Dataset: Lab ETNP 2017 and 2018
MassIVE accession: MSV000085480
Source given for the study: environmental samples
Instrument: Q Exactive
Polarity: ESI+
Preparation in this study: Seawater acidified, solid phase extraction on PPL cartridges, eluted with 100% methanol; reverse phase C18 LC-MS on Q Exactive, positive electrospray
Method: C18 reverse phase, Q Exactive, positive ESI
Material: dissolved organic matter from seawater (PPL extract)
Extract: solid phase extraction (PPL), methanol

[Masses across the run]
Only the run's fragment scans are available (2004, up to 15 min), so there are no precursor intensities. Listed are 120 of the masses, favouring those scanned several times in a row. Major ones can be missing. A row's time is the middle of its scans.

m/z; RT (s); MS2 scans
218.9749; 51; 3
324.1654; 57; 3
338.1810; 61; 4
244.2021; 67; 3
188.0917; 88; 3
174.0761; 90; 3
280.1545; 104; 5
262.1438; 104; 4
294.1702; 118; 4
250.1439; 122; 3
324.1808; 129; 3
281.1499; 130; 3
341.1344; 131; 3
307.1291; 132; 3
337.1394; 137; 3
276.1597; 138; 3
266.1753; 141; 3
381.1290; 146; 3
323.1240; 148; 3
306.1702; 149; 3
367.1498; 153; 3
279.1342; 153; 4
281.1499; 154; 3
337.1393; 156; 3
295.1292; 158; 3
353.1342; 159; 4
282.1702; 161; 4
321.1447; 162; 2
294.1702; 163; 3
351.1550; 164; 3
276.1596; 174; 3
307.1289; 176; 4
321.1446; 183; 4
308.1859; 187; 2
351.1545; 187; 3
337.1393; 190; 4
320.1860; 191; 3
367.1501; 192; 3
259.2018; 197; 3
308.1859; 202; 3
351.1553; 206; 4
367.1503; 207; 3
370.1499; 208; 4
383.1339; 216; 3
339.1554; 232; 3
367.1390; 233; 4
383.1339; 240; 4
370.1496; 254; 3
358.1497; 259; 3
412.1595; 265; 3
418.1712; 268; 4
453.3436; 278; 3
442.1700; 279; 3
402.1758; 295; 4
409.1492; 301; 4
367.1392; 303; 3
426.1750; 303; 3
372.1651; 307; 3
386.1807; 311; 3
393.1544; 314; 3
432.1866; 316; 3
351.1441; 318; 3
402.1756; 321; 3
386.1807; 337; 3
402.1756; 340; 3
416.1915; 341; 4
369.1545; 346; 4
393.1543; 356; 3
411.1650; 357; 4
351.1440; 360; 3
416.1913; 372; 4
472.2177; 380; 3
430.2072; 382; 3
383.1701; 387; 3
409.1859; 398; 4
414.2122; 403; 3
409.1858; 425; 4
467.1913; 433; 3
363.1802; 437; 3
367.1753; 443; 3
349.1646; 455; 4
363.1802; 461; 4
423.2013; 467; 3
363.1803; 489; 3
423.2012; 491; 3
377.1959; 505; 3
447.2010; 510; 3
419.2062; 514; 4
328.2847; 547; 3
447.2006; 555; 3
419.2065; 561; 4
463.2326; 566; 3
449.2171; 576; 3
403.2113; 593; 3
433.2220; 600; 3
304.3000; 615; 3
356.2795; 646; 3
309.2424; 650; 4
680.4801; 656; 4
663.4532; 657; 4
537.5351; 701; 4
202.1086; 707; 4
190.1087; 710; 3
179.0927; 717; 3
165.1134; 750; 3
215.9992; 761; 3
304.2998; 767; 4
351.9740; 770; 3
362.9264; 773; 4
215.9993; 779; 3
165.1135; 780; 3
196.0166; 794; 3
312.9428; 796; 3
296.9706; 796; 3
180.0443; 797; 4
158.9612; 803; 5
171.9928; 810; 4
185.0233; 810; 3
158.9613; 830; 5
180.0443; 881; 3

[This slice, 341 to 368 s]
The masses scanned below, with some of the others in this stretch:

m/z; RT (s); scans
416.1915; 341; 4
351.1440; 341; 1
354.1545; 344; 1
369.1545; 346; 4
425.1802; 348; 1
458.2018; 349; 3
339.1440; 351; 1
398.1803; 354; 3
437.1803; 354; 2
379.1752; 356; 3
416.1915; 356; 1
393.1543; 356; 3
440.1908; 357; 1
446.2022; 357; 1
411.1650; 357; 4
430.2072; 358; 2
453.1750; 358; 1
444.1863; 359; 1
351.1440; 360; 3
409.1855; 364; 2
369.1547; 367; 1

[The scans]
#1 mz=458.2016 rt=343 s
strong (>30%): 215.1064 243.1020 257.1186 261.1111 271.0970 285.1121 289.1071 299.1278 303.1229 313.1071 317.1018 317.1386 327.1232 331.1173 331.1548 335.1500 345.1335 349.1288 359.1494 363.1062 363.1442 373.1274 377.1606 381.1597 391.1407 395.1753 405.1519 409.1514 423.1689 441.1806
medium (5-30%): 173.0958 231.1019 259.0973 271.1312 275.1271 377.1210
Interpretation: C21H32NO10+; most likely C21H28O10 as [M+NH4]+. No structure assigned.

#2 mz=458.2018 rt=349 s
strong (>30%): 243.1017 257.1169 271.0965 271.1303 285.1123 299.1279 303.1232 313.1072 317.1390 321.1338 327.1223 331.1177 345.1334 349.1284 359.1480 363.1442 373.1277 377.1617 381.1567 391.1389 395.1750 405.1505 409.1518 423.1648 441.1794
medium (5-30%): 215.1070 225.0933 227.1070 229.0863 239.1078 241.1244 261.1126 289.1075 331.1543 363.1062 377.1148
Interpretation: C21H32NO10+; most likely C21H28O10 as [M+NH4]+. No structure assigned.
Annotated peaks:
  215.1070: C14H15O2+
  227.1070: C15H15O2+
  229.0863: C14H13O3+
  243.1017: C15H15O3+
  261.1126: C15H17O4+
  299.1279: C18H19O4+
  313.1072: C18H17O5+
  317.1390: C18H21O5+
  321.1338: C17H21O6+
  327.1223: C19H19O5+
  331.1177: C18H19O6+
  331.1543: C19H23O5+
  345.1334: C19H21O6+
  349.1284: C18H21O7+
  359.1480: C20H23O6+
  363.1442: C19H23O7+
  373.1277: C20H21O7+
  391.1389: C20H23O8+
  423.1648: C21H27O9+

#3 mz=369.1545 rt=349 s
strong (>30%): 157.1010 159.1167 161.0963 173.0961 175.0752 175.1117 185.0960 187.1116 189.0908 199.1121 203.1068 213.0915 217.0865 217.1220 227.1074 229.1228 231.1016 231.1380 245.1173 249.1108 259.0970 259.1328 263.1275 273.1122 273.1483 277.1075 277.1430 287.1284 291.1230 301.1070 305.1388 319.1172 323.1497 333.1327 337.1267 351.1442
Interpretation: C18H25O8+; most likely C18H24O8 as [M+H]+. No structure assigned.
Annotated peaks:
  157.1010: C12H13+
  159.1167: C12H15+
  161.0963: C11H13O+
  173.0961: C12H13O+
  175.0752: C11H11O2+
  175.1117: C12H15O+
  185.0960: C13H13O+
  187.1116: C13H15O+
  189.0908: C12H13O2+
  199.1121: C14H15O+
  203.1068: C13H15O2+
  217.0865: C13H13O3+
  217.1220: C14H17O2+
  227.1074: C15H15O2+
  229.1228: C15H17O2+
  231.1016: C14H15O3+
  231.1380: C15H19O2+
  245.1173: C15H17O3+
  259.0970: C15H15O4+
  259.1328: C16H19O3+
  263.1275: C15H19O4+
  273.1122: C16H17O4+
  273.1483: C17H21O3+
  277.1075: C15H17O5+
  277.1430: C16H21O4+
  287.1284: C17H19O4+
  291.1230: C16H19O5+
  301.1070: C17H17O5+
  305.1388: C17H21O5+
  319.1172: C17H19O6+
  323.1497: C17H23O6+
  333.1327: C18H21O6+
  351.1442: C18H23O7+

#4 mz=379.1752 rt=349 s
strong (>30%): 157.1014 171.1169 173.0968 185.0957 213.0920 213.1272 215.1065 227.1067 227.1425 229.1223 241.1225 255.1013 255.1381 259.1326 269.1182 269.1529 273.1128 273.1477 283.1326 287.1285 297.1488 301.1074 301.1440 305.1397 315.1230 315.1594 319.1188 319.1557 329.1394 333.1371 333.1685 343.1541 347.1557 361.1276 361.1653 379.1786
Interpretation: Composition C20H27O7+; not identified further.
Annotated peaks:
  157.1014: C12H13+
  171.1169: C13H15+
  173.0968: C12H13O+
  185.0957: C13H13O+
  213.0920: C14H13O2+
  213.1272: C15H17O+
  215.1065: C14H15O2+
  227.1067: C15H15O2+
  227.1425: C16H19O+
  229.1223: C15H17O2+
  241.1225: C16H17O2+
  255.1381: C17H19O2+
  259.1326: C16H19O3+
  269.1182: C17H17O3+
  269.1529: C18H21O2+
  273.1128: C16H17O4+
  273.1477: C17H21O3+
  283.1326: C18H19O3+
  287.1285: C17H19O4+
  297.1488: C19H21O3+
  301.1074: C17H17O5+
  301.1440: C18H21O4+
  315.1230: C18H19O5+
  315.1594: C19H23O4+
  319.1188: C17H19O6+
  329.1394: C19H21O5+
  343.1541: C20H23O5+
  361.1653: C20H25O6+
  379.1786: C20H27O7+ precursor

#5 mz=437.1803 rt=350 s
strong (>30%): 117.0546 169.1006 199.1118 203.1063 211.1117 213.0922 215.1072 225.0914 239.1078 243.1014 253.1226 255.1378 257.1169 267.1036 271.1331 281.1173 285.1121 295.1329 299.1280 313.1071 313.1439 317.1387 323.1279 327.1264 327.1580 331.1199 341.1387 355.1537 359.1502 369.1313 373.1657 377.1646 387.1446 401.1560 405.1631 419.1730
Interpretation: C22H29O9+; most likely C22H28O9 as [M+H]+. No structure assigned.
Annotated peaks:
  117.0546: C5H9O3+
  169.1006: C13H13+
  199.1118: C14H15O+
  203.1063: C13H15O2+
  211.1117: C15H15O+
  215.1072: C14H15O2+
  225.0914: C15H13O2+
  243.1014: C15H15O3+
  253.1226: C17H17O2+
  255.1378: C17H19O2+
  257.1169: C16H17O3+
  271.1331: C17H19O3+
  285.1121: C17H17O4+
  295.1329: C19H19O3+
  299.1280: C18H19O4+
  313.1439: C19H21O4+
  317.1387: C18H21O5+
  323.1279: C20H19O4+
  341.1387: C20H21O5+
  355.1537: C21H23O5+
  359.1502: C20H23O6+
  373.1657: C21H25O6+
  387.1446: C21H23O7+

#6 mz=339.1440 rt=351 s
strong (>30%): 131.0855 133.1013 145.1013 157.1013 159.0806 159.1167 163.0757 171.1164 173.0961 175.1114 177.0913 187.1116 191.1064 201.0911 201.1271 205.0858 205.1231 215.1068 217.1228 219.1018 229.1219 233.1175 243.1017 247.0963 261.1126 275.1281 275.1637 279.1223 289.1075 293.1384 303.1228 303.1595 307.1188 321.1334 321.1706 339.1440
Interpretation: Composition C17H23O7+; not identified further.
Annotated peaks:
  131.0855: C10H11+
  133.1013: C10H13+
  145.1013: C11H13+
  157.1013: C12H13+
  159.0806: C11H11O+
  159.1167: C12H15+
  163.0757: C10H11O2+
  171.1164: C13H15+
  173.0961: C12H13O+
  175.1114: C12H15O+
  177.0913: C11H13O2+
  187.1116: C13H15O+
  191.1064: C12H15O2+
  201.0911: C13H13O2+
  201.1271: C14H17O+
  205.0858: C12H13O3+
  205.1231: C13H17O2+
  215.1068: C14H15O2+
  217.1228: C14H17O2+
  219.1018: C13H15O3+
  229.1219: C15H17O2+
  233.1175: C14H17O3+
  243.1017: C15H15O3+
  247.0963: C14H15O4+
  261.1126: C15H17O4+
  275.1281: C16H19O4+
  279.1223: C15H19O5+
  289.1075: C16H17O5+
  293.1384: C16H21O5+
  303.1228: C17H19O5+
  307.1188: C16H19O6+
  321.1334: C17H21O6+
  339.1440: C17H23O7+ precursor

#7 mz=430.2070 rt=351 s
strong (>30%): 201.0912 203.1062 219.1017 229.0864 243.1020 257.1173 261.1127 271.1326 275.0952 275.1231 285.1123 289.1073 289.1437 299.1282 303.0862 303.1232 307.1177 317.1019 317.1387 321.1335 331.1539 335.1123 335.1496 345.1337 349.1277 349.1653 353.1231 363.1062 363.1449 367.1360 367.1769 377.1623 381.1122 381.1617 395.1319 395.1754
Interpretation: C20H32NO9+; most likely C20H28O9 as [M+NH4]+. No structure assigned.
Annotated peaks:
  201.0912: C13H13O2+
  203.1062: C13H15O2+
  219.1017: C13H15O3+
  229.0864: C14H13O3+
  271.1326: C17H19O3+
  285.1123: C17H17O4+
  289.1437: C17H21O4+
  299.1282: C18H19O4+
  303.1232: C17H19O5+
  317.1019: C17H17O6+
  317.1387: C18H21O5+
  321.1335: C17H21O6+
  331.1539: C19H23O5+
  335.1123: C17H19O7+
  335.1496: C18H23O6+
  345.1337: C19H21O6+
  349.1277: C18H21O7+
  349.1653: C19H25O6+
  353.1231: C17H21O8+
  363.1449: C19H23O7+

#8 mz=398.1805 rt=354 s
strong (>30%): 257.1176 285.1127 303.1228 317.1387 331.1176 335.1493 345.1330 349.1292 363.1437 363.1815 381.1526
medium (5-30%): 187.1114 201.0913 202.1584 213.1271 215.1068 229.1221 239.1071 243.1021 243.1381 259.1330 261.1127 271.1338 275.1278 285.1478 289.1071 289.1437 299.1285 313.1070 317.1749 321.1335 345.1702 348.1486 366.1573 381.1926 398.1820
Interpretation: C19H28NO8+; most likely C19H24O8 as [M+NH4]+. No structure assigned.
Annotated peaks:
  187.1114: C13H15O+
  201.0913: C13H13O2+
  202.1584: C14H20N+
  213.1271: C15H17O+
  215.1068: C14H15O2+
  229.1221: C15H17O2+
  239.1071: C16H15O2+
  243.1381: C16H19O2+
  257.1176: C16H17O3+
  259.1330: C16H19O3+
  261.1127: C15H17O4+
  271.1338: C17H19O3+
  275.1278: C16H19O4+
  285.1127: C17H17O4+
  285.1478: C18H21O3+
  289.1071: C16H17O5+
  289.1437: C17H21O4+
  299.1285: C18H19O4+
  303.1228: C17H19O5+
  313.1070: C18H17O5+
  317.1387: C18H21O5+
  321.1335: C17H21O6+
  331.1176: C18H19O6+
  335.1493: C18H23O6+
  345.1330: C19H21O6+
  349.1292: C18H21O7+
  363.1437: C19H23O7+
  398.1820: C19H28NO8+ precursor

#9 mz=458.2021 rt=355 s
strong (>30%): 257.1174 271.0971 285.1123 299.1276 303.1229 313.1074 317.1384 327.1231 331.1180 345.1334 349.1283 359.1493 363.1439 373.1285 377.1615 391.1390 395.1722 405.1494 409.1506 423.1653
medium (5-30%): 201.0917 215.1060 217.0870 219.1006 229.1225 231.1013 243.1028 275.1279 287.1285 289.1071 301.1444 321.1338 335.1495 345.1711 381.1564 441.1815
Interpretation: C21H32NO10+; most likely C21H28O10 as [M+NH4]+. No structure assigned.
Annotated peaks:
  201.0917: C13H13O2+
  215.1060: C14H15O2+
  217.0870: C13H13O3+
  229.1225: C15H17O2+
  231.1013: C14H15O3+
  275.1279: C16H19O4+
  299.1276: C18H19O4+
  301.1444: C18H21O4+
  313.1074: C18H17O5+
  317.1384: C18H21O5+
  321.1338: C17H21O6+
  327.1231: C19H19O5+
  331.1180: C18H19O6+
  335.1495: C18H23O6+
  345.1334: C19H21O6+
  349.1283: C18H21O7+
  359.1493: C20H23O6+
  363.1439: C19H23O7+
  373.1285: C20H21O7+
  391.1390: C20H23O8+
  409.1506: C20H25O9+
  423.1653: C21H27O9+

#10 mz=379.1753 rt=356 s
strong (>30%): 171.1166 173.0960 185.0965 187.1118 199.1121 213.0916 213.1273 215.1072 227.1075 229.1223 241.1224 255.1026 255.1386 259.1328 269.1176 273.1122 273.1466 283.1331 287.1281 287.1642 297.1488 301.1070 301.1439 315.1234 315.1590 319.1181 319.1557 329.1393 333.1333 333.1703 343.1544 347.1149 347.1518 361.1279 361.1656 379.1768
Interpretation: Composition C20H27O7+; not identified further.
Annotated peaks:
  171.1166: C13H15+
  173.0960: C12H13O+
  185.0965: C13H13O+
  187.1118: C13H15O+
  199.1121: C14H15O+
  213.0916: C14H13O2+
  213.1273: C15H17O+
  215.1072: C14H15O2+
  227.1075: C15H15O2+
  229.1223: C15H17O2+
  241.1224: C16H17O2+
  255.1386: C17H19O2+
  259.1328: C16H19O3+
  269.1176: C17H17O3+
  273.1122: C16H17O4+
  283.1331: C18H19O3+
  287.1281: C17H19O4+
  287.1642: C18H23O3+
  297.1488: C19H21O3+
  301.1070: C17H17O5+
  301.1439: C18H21O4+
  315.1234: C18H19O5+
  315.1590: C19H23O4+
  319.1181: C17H19O6+
  329.1393: C19H21O5+
  333.1333: C18H21O6+
  333.1703: C19H25O5+
  343.1544: C20H23O5+
  361.1656: C20H25O6+
  379.1768: C20H27O7+ precursor

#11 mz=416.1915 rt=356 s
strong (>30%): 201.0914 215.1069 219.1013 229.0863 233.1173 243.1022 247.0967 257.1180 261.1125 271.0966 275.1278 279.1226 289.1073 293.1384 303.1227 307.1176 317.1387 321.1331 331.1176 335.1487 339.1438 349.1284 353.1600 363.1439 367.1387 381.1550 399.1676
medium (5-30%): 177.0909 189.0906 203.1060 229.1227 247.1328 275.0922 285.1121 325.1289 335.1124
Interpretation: C19H30NO9+; most likely C19H26O9 as [M+NH4]+. No structure assigned.
Annotated peaks:
  177.0909: C11H13O2+
  189.0906: C12H13O2+
  201.0914: C13H13O2+
  203.1060: C13H15O2+
  215.1069: C14H15O2+
  219.1013: C13H15O3+
  233.1173: C14H17O3+
  247.1328: C15H19O3+
  257.1180: C16H17O3+
  271.0966: C16H15O4+
  275.1278: C16H19O4+
  279.1226: C15H19O5+
  285.1121: C17H17O4+
  289.1073: C16H17O5+
  293.1384: C16H21O5+
  303.1227: C17H19O5+
  307.1176: C16H19O6+
  317.1387: C18H21O5+
  321.1331: C17H21O6+
  325.1289: C16H21O7+
  331.1176: C18H19O6+
  335.1124: C17H19O7+
  335.1487: C18H23O6+
  339.1438: C17H23O7+
  349.1284: C18H21O7+
  353.1600: C18H25O7+
  363.1439: C19H23O7+
  367.1387: C18H23O8+
  381.1550: C19H25O8+

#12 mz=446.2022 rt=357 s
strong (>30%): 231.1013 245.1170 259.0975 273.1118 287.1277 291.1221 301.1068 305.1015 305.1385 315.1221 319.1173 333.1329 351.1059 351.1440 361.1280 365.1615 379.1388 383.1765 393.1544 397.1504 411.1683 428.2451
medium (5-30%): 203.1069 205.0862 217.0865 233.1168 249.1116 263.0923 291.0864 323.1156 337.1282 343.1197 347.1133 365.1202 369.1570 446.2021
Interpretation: C20H32NO10+; most likely C20H28O10 as [M+NH4]+. No structure assigned.
Annotated peaks:
  203.1069: C13H15O2+
  205.0862: C12H13O3+
  217.0865: C13H13O3+
  231.1013: C14H15O3+
  233.1168: C14H17O3+
  245.1170: C15H17O3+
  249.1116: C14H17O4+
  287.1277: C17H19O4+
  301.1068: C17H17O5+
  305.1385: C17H21O5+
  315.1221: C18H19O5+
  319.1173: C17H19O6+
  333.1329: C18H21O6+
  337.1282: C17H21O7+
  347.1133: C18H19O7+
  351.1440: C18H23O7+
  361.1280: C19H21O7+
  379.1388: C19H23O8+
  393.1544: C20H25O8+
  397.1504: C19H25O9+
  446.2021: C20H32NO10+ precursor

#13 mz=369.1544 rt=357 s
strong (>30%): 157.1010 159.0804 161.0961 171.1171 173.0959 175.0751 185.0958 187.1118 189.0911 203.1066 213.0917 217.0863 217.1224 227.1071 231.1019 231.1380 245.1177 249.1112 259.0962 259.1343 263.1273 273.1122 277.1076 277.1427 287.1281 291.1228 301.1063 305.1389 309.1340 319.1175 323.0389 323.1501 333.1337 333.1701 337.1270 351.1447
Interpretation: Composition C18H25O8+; not identified further.
Annotated peaks:
  157.1010: C12H13+
  159.0804: C11H11O+
  161.0961: C11H13O+
  171.1171: C13H15+
  173.0959: C12H13O+
  175.0751: C11H11O2+
  185.0958: C13H13O+
  187.1118: C13H15O+
  189.0911: C12H13O2+
  203.1066: C13H15O2+
  217.0863: C13H13O3+
  217.1224: C14H17O2+
  227.1071: C15H15O2+
  231.1019: C14H15O3+
  231.1380: C15H19O2+
  245.1177: C15H17O3+
  259.0962: C15H15O4+
  263.1273: C15H19O4+
  273.1122: C16H17O4+
  277.1076: C15H17O5+
  277.1427: C16H21O4+
  287.1281: C17H19O4+
  291.1228: C16H19O5+
  301.1063: C17H17O5+
  305.1389: C17H21O5+
  309.1340: C16H21O6+
  319.1175: C17H19O6+
  323.1501: C17H23O6+
  333.1337: C18H21O6+
  351.1447: C18H23O7+

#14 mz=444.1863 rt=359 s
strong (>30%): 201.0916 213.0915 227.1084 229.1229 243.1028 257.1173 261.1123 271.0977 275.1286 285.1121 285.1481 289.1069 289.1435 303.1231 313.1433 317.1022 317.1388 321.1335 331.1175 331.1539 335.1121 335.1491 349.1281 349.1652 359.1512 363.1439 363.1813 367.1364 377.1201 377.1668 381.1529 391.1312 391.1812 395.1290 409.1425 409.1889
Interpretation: C20H30NO10+; most likely C20H26O10 as [M+NH4]+. No structure assigned.
Annotated peaks:
  201.0916: C13H13O2+
  213.0915: C14H13O2+
  229.1229: C15H17O2+
  261.1123: C15H17O4+
  275.1286: C16H19O4+
  285.1121: C17H17O4+
  285.1481: C18H21O3+
  289.1435: C17H21O4+
  303.1231: C17H19O5+
  313.1433: C19H21O4+
  317.1022: C17H17O6+
  317.1388: C18H21O5+
  321.1335: C17H21O6+
  331.1175: C18H19O6+
  331.1539: C19H23O5+
  335.1121: C17H19O7+
  335.1491: C18H23O6+
  349.1281: C18H21O7+
  349.1652: C19H25O6+
  363.1439: C19H23O7+

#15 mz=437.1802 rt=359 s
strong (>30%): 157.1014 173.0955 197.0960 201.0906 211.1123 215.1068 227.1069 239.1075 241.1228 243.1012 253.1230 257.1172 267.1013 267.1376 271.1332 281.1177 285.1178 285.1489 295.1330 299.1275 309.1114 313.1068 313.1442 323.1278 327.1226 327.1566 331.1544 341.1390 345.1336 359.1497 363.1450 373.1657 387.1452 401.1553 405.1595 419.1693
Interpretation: C22H29O9+; most likely C22H28O9 as [M+H]+. No structure assigned.
Annotated peaks:
  157.1014: C12H13+
  173.0955: C12H13O+
  197.0960: C14H13O+
  201.0906: C13H13O2+
  211.1123: C15H15O+
  215.1068: C14H15O2+
  227.1069: C15H15O2+
  239.1075: C16H15O2+
  241.1228: C16H17O2+
  243.1012: C15H15O3+
  253.1230: C17H17O2+
  257.1172: C16H17O3+
  267.1376: C18H19O2+
  271.1332: C17H19O3+
  285.1178: C10H21O9+
  285.1489: C18H21O3+
  295.1330: C19H19O3+
  299.1275: C18H19O4+
  309.1114: C19H17O4+
  313.1442: C19H21O4+
  323.1278: C20H19O4+
  327.1226: C19H19O5+
  331.1544: C19H23O5+
  341.1390: C20H21O5+
  345.1336: C19H21O6+
  359.1497: C20H23O6+
  363.1450: C19H23O7+
  373.1657: C21H25O6+
  387.1452: C21H23O7+
  419.1693: C22H27O8+

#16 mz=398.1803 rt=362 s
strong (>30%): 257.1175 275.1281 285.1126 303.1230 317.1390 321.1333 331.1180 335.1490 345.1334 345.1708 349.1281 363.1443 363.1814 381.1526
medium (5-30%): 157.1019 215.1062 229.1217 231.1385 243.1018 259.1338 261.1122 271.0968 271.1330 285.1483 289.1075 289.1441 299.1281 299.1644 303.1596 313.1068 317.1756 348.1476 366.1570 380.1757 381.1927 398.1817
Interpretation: C19H28NO8+; most likely C19H24O8 as [M+NH4]+. No structure assigned.
Annotated peaks:
  157.1019: C12H13+
  215.1062: C14H15O2+
  229.1217: C15H17O2+
  231.1385: C15H19O2+
  257.1175: C16H17O3+
  259.1338: C16H19O3+
  261.1122: C15H17O4+
  271.0968: C16H15O4+
  271.1330: C17H19O3+
  275.1281: C16H19O4+
  285.1126: C17H17O4+
  285.1483: C18H21O3+
  289.1075: C16H17O5+
  289.1441: C17H21O4+
  299.1281: C18H19O4+
  303.1230: C17H19O5+
  303.1596: C18H23O4+
  313.1068: C18H17O5+
  317.1390: C18H21O5+
  321.1333: C17H21O6+
  331.1180: C18H19O6+
  335.1490: C18H23O6+
  345.1334: C19H21O6+
  349.1281: C18H21O7+
  363.1443: C19H23O7+
  398.1817: C19H28NO8+ precursor

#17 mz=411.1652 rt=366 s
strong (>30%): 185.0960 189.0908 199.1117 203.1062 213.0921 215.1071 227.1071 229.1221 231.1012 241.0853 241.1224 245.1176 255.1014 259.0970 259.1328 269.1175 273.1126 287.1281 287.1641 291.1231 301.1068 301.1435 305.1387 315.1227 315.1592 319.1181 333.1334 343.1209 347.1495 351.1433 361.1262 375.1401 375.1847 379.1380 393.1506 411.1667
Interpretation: Comes out with scan 12, and together they fit one molecule, C20H28O10, as [M+NH4]+ there and [M+H-H2O]+ here. That would make the ion C20H27O9+.
Annotated peaks:
  185.0960: C13H13O+
  189.0908: C12H13O2+
  199.1117: C14H15O+
  203.1062: C13H15O2+
  215.1071: C14H15O2+
  227.1071: C15H15O2+
  229.1221: C15H17O2+
  231.1012: C14H15O3+
  241.1224: C16H17O2+
  245.1176: C15H17O3+
  259.0970: C15H15O4+
  259.1328: C16H19O3+
  269.1175: C17H17O3+
  273.1126: C16H17O4+
  287.1281: C17H19O4+
  287.1641: C18H23O3+
  291.1231: C16H19O5+
  301.1068: C17H17O5+
  301.1435: C18H21O4+
  305.1387: C17H21O5+
  315.1227: C18H19O5+
  315.1592: C19H23O4+
  319.1181: C17H19O6+
  333.1334: C18H21O6+
  347.1495: C19H23O6+
  351.1433: C18H23O7+
  379.1380: C19H23O8+
  411.1667: C20H27O9+ precursor

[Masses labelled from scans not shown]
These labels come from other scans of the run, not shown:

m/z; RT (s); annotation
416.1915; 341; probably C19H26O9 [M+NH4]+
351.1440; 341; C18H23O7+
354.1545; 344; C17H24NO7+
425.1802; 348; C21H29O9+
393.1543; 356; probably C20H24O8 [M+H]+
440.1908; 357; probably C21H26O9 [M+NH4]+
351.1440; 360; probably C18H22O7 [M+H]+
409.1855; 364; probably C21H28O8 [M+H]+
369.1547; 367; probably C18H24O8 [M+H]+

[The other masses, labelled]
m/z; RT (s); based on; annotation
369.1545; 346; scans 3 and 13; probably C18H24O8 [M+H]+
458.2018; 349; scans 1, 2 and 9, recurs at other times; probably C21H28O10 [M+NH4]+ (perhaps background, or a peak's tail)
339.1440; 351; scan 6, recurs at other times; C17H23O7+ (perhaps background, or a peak's tail)
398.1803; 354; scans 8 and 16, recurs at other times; probably C19H24O8 [M+NH4]+ (perhaps background, or a peak's tail)
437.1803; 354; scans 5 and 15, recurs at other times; probably C22H28O9 [M+H]+ (perhaps background, or a peak's tail)
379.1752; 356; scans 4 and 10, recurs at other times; C20H27O7+ (perhaps background, or a peak's tail)
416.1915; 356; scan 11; probably C19H26O9 [M+NH4]+
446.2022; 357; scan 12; probably C20H28O10 [M+NH4]+
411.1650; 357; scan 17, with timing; probably [M+H-H2O]+ of the molecule that gives 446.2022 (C20H28O10)
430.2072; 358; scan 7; probably C20H28O9 [M+NH4]+
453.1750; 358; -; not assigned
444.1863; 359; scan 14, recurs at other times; probably C20H26O10 [M+NH4]+ (perhaps background, or a peak's tail)

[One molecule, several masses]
- At 357 s, 2 masses probably come from one molecule, C20H28O10: 446.2022 [M+NH4]+ and 411.1650 [M+H-H2O]+.